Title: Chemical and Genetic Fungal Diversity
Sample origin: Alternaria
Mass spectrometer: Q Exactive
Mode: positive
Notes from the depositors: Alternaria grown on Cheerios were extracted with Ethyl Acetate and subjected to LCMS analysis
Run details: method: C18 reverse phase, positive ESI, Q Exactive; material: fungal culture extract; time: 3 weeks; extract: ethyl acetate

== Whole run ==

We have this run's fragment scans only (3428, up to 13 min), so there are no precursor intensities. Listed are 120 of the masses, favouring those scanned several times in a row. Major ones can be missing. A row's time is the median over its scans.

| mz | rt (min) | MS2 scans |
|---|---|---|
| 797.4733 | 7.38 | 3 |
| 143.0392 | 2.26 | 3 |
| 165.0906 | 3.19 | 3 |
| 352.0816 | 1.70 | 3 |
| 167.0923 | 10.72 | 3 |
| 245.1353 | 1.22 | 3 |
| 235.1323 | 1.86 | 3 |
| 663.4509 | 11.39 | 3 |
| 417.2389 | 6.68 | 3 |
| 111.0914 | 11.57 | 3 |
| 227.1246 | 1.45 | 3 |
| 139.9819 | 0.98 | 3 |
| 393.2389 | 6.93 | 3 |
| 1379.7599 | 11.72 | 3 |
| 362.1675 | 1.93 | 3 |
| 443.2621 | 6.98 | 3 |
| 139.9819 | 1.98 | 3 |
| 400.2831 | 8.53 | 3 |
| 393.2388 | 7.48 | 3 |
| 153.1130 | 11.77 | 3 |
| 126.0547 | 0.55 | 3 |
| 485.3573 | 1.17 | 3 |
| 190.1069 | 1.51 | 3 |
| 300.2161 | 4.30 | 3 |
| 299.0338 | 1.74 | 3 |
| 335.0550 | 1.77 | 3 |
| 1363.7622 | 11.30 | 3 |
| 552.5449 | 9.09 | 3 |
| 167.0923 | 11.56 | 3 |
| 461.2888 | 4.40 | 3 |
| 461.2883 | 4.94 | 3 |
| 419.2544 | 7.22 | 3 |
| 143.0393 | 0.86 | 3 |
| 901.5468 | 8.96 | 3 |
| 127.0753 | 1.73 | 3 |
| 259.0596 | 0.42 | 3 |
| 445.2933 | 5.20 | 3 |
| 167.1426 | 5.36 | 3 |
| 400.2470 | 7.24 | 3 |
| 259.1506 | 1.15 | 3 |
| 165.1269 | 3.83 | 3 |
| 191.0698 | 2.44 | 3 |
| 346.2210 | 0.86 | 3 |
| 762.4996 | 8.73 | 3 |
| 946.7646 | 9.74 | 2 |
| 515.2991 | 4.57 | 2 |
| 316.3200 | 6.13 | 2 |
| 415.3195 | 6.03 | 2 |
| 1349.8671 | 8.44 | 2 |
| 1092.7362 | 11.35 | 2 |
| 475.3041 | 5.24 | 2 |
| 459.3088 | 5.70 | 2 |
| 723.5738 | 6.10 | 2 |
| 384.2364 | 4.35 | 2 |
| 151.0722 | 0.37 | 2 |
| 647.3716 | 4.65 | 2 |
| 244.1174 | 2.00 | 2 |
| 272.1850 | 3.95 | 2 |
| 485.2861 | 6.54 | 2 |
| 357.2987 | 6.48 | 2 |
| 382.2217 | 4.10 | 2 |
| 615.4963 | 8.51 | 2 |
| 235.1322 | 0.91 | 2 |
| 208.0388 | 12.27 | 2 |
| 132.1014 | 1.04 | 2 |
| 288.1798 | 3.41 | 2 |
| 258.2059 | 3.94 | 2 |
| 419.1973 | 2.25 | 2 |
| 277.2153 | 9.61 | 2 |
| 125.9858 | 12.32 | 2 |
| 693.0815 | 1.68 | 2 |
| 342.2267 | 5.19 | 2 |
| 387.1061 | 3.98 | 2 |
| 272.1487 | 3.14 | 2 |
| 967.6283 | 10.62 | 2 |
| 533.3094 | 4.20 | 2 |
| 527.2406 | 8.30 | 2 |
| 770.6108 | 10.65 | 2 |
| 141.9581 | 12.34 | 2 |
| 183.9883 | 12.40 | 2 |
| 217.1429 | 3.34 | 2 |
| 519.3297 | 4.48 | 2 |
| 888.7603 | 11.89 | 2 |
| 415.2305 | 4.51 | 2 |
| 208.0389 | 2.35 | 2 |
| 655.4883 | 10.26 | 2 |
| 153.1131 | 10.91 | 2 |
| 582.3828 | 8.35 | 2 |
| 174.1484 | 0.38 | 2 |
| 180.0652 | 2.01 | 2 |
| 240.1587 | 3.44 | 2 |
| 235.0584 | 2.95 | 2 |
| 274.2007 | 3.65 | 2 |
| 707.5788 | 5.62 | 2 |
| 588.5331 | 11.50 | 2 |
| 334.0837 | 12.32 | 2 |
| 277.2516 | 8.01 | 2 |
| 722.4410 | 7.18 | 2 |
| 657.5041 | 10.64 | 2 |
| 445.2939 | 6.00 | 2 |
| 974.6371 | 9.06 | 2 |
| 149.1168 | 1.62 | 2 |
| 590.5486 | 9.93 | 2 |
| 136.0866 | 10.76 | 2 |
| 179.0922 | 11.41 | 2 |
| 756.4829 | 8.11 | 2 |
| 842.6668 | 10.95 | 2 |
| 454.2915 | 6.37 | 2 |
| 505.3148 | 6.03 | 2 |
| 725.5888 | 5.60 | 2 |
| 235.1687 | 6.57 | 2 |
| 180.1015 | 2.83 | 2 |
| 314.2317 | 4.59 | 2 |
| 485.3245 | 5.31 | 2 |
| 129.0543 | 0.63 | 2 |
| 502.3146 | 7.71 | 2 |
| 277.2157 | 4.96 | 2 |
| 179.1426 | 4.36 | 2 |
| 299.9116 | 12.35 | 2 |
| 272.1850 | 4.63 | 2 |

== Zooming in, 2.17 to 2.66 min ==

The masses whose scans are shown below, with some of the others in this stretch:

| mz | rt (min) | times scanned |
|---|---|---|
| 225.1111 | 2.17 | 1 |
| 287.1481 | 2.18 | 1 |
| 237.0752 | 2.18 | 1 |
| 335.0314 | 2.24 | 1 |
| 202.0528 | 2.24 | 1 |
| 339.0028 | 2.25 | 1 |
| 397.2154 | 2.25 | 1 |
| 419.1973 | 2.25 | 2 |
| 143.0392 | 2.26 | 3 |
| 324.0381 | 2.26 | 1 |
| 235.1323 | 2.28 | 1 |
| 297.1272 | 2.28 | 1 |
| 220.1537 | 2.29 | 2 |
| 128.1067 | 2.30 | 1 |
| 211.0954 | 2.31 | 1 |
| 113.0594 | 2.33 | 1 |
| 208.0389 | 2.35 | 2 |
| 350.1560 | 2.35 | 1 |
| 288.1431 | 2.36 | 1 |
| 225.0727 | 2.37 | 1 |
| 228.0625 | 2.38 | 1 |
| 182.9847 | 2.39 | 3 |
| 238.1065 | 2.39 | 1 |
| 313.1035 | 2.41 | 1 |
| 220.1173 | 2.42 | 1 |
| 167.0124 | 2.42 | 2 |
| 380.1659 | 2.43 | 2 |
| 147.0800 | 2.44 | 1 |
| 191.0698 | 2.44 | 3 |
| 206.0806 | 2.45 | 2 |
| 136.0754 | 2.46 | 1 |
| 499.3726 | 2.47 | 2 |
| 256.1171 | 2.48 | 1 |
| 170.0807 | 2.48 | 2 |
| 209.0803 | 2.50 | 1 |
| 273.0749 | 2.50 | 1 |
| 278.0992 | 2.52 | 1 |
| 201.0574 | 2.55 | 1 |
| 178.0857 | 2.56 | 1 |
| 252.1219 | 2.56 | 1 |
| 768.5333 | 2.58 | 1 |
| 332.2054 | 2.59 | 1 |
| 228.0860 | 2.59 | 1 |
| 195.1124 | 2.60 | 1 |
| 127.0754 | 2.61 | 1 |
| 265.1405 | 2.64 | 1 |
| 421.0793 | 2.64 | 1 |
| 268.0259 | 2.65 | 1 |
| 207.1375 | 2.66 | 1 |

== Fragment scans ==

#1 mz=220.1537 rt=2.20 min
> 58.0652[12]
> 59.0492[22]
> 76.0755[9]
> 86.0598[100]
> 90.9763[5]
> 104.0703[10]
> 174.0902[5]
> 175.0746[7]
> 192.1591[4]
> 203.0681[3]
Composition C10H22NO4+; not identified further. (p = 1.00)

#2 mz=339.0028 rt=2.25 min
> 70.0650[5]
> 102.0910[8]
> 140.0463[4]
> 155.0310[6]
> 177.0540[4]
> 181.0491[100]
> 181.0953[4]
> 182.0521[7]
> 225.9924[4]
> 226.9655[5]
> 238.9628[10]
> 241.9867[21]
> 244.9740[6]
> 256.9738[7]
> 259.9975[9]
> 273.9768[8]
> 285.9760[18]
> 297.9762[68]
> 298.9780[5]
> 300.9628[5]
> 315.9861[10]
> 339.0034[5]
Low-mass fragments fit 102.0910 C5H12NO+, 70.0650 C4H8N+.

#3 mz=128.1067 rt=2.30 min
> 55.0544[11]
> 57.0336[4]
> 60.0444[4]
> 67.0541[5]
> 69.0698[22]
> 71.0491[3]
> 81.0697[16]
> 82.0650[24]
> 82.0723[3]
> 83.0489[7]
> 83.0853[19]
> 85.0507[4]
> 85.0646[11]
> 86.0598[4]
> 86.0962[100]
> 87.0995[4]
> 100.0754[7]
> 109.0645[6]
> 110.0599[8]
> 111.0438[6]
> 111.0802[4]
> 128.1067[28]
Composition C7H14NO+; not identified further. (p = 1.00).
Ranked candidates:
0.24 3-Amino-5-methylhexanoic acid, CC(C)CC(N)CC(=O)O as [M+H-H2O]+
0.05 4-butylazetidin-2-one, CCCCC1CC(=O)N1 as [M+H]+
0.04 3-Amino-4-methylhexanoic acid, CCC(C)C(N)CC(=O)O as [M+H-H2O]+
0.03 4-(2-methylpropyl)azetidin-2-one, CC(C)CC1CC(=O)N1 as [M+H]+
0.64 other

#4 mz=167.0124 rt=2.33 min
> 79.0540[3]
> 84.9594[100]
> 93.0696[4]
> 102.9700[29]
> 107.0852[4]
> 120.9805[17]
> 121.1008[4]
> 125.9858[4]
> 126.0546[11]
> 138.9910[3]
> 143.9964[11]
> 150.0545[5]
Reads as inorganic or metal-containing ion. (p = 0.80)

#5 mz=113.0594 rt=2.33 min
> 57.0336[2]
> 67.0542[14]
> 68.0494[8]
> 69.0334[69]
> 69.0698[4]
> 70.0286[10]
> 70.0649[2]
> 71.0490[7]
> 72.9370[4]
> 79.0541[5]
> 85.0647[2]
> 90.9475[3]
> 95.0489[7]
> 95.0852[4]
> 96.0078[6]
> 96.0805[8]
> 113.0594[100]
Composition C6H9O2+; not identified further. May be an in-source fragment. (p = 1.00)

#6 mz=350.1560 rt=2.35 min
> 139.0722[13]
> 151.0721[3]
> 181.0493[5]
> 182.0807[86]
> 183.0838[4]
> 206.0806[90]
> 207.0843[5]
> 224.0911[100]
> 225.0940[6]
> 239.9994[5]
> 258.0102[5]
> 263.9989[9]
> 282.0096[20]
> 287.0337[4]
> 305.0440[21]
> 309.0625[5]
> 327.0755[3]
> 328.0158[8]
No annotation.

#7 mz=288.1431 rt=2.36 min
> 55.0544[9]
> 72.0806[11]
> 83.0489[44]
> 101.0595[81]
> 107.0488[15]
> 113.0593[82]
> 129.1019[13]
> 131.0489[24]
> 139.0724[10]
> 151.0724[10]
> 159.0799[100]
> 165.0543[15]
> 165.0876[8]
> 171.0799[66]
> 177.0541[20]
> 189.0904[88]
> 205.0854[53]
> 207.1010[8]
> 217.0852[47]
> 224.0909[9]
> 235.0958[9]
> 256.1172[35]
Composition C13H22NO6+; not identified further. (p = 0.98)

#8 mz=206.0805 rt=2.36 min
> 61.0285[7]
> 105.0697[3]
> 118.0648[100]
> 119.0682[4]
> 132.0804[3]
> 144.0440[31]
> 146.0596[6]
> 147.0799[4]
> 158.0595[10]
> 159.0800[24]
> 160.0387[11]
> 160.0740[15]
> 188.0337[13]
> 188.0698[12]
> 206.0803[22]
Composition C11H12NO3+; not identified further. (p = 1.00)

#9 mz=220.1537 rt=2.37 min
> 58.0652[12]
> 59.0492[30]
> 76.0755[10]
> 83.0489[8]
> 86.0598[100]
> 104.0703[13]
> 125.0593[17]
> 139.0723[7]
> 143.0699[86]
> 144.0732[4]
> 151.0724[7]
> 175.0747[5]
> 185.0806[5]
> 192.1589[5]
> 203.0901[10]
Composition C10H22NO4+; not identified further. (p = 1.00)

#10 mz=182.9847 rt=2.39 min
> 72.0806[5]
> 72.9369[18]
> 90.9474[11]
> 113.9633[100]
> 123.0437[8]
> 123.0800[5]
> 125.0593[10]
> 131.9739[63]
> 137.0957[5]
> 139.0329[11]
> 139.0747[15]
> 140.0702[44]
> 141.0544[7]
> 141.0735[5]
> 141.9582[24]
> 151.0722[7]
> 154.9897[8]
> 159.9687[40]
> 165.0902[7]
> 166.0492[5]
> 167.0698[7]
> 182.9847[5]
Likely iron adduct ion: FeC5H7N2O2+. This scan alone may not settle the call. (p = 0.92)

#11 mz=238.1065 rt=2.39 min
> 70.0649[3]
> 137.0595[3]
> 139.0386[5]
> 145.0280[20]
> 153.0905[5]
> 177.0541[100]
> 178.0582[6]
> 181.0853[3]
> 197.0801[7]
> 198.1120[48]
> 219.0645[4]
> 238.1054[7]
Composition C12H16NO4+; not identified further. (p = 0.99)

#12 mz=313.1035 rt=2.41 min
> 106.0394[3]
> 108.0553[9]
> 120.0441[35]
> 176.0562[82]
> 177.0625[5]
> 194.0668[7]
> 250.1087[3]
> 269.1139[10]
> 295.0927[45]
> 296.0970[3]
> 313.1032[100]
Neutral formula C14H12N6O3 ([M+H]+); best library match Pteroic acid, SMILES c1(C(=O)O)ccc(NCc2cnc3[nH]c(N)nc(=O)c3n2)cc1.

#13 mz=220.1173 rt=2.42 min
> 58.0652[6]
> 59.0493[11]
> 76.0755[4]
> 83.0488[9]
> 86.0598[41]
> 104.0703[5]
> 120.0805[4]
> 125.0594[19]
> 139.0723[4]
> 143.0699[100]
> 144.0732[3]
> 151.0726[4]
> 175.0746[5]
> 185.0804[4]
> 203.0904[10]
Composition C9H18NO5+; not identified further. (p = 1.00)

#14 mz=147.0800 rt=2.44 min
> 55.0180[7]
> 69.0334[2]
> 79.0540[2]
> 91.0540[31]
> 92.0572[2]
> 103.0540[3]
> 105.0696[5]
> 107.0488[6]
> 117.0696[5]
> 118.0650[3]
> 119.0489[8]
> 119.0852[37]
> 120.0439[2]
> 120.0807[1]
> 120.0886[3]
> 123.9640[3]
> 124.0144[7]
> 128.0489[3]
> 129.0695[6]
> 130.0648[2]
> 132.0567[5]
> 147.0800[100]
Composition C10H11O+; not identified further. (p = 1.00)

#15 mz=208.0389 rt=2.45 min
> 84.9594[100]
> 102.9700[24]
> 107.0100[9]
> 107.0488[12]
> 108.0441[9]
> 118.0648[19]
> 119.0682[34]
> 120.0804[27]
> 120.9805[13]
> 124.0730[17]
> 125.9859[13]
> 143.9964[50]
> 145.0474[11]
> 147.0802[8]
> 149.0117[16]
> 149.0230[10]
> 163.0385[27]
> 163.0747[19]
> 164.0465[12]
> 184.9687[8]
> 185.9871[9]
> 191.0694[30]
Likely calcium adduct ion: CaC7H10N3O2+. This scan alone may not settle the call. (p = 0.79)

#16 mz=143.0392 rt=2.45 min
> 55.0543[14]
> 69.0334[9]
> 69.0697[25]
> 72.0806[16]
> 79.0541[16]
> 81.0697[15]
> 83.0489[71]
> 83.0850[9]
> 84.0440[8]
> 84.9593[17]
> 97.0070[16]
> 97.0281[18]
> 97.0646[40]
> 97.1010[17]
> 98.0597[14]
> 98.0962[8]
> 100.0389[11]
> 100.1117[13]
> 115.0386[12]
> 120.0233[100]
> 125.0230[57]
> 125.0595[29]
Low-mass fragments fit 97.0646 C6H9O+, 83.0489 C5H7O+, 81.0697 C6H9+, 79.0541 C6H7+, 69.0697 C5H9+.

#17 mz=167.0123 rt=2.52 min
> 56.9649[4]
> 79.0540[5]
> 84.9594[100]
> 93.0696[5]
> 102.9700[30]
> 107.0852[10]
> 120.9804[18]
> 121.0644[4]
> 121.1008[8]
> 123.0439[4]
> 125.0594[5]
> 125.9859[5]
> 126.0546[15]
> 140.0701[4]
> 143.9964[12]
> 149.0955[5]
Reads as inorganic or metal-containing ion. This scan alone may not settle the call. (p = 0.78)

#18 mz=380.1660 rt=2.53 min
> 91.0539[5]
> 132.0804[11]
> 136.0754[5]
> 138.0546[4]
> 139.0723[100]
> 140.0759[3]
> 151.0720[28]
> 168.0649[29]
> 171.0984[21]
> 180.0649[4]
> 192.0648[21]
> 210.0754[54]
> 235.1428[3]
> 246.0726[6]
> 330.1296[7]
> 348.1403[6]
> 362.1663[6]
Low-mass fragments fit 168.0649 C8H10NO3+, 136.0754 C8H10NO+, 132.0804 C9H10N+.

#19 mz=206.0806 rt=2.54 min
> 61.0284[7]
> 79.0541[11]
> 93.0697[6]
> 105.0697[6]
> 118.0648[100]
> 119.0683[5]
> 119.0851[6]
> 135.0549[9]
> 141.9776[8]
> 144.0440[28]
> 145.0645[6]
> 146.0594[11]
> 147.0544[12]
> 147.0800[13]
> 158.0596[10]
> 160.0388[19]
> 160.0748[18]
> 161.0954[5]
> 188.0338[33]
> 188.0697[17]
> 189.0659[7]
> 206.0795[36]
[M+H]+ of C11H11NO3; best candidate, uncertain: 1-(3-indolyl)-2R,3-dihydroxypropan-1-one, O=C(c1c[nH]c2ccccc12)C(O)CO. (p = 0.59).
Ranked candidates for C11H11NO3 [M+H]+:
0.59 1-(3-indolyl)-2R,3-dihydroxypropan-1-one, O=C(c1c[nH]c2ccccc12)C(O)CO
0.41 other

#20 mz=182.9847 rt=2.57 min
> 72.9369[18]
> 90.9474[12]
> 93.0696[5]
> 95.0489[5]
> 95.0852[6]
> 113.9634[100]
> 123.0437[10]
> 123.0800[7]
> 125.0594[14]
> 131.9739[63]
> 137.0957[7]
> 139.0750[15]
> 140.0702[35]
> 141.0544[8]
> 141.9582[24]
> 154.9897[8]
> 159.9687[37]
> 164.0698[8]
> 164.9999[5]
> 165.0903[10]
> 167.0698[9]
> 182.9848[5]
Likely iron adduct ion: FeC5H7N2O2+. This scan alone may not settle the call. (p = 0.92)

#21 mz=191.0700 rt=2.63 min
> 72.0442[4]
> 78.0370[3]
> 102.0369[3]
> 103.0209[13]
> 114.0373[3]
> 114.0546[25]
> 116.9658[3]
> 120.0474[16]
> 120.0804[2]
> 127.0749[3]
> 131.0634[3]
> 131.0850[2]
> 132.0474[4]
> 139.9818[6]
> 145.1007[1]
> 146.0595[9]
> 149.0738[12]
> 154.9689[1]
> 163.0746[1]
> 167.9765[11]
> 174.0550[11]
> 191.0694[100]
Best ion formula, uncertain: C11H11O3+. This scan alone may not settle the call.

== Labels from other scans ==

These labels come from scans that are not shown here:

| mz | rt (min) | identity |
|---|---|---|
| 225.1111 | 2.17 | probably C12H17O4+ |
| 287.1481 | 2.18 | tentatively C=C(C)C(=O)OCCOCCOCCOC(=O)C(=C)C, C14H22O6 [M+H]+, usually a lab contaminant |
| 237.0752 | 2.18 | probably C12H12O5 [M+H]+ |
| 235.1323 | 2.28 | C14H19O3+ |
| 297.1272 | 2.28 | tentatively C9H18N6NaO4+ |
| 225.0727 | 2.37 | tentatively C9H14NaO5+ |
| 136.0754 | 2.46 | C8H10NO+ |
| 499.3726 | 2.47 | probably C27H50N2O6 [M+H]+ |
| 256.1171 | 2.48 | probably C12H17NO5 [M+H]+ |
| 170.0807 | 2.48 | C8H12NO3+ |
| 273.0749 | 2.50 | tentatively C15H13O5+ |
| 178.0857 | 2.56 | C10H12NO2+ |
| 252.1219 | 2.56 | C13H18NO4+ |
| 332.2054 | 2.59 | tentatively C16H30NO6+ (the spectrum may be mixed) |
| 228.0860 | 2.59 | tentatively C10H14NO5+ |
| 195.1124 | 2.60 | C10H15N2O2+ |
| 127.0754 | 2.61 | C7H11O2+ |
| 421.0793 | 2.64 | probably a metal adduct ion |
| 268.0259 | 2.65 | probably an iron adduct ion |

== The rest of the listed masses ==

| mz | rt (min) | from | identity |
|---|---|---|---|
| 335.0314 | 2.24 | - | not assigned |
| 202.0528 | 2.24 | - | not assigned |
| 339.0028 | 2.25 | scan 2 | not assigned |
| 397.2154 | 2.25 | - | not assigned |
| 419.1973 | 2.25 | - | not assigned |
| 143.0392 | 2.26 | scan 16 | not assigned |
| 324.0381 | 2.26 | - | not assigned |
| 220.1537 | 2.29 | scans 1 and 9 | C10H22NO4+ |
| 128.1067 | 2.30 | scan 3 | C7H14NO+ |
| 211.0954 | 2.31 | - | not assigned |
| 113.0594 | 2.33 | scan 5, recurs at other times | C6H9O2+ (perhaps background, or a peak's tail) |
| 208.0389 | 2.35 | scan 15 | probably a calcium adduct ion |
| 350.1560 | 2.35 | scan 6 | not assigned |
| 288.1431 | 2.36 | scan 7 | C13H22NO6+ |
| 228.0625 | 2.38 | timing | probably [M+Na]+ of the molecule that gives 206.0806 (tentatively 1-(3-indolyl)-2R,3-dihydroxypropan-1-one) |
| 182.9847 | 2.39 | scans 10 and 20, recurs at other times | probably an iron adduct ion (perhaps background, or a peak's tail) |
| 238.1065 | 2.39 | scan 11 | C12H16NO4+ |
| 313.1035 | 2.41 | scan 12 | putatively Pteroic acid, C14H12N6O3 [M+H]+ |
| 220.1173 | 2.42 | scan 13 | C9H18NO5+ |
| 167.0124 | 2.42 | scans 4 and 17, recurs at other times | probably an inorganic or metal-containing ion (perhaps background, or a peak's tail) |
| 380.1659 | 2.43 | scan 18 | not assigned |
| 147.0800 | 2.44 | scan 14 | C10H11O+ |
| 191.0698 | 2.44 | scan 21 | tentatively C11H11O3+ |
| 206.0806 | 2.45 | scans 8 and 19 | tentatively 1-(3-indolyl)-2R,3-dihydroxypropan-1-one, C11H11NO3 [M+H]+ |
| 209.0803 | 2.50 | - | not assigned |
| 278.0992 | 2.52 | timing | probably [M+Na]+ of the molecule that gives 256.1171 (C12H17NO5) |
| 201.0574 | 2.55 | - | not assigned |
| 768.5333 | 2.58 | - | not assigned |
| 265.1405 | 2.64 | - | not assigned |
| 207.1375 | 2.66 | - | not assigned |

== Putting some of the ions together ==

- At 2.45 min, 2 masses probably come from one molecule, tentatively 1-(3-indolyl)-2R,3-dihydroxypropan-1-one (C11H11NO3): 206.0806 [M+H]+ and 228.0625 [M+Na]+.
- At 2.48 min, 2 masses probably come from one molecule, C12H17NO5: 256.1171 [M+H]+ and 278.0992 [M+Na]+.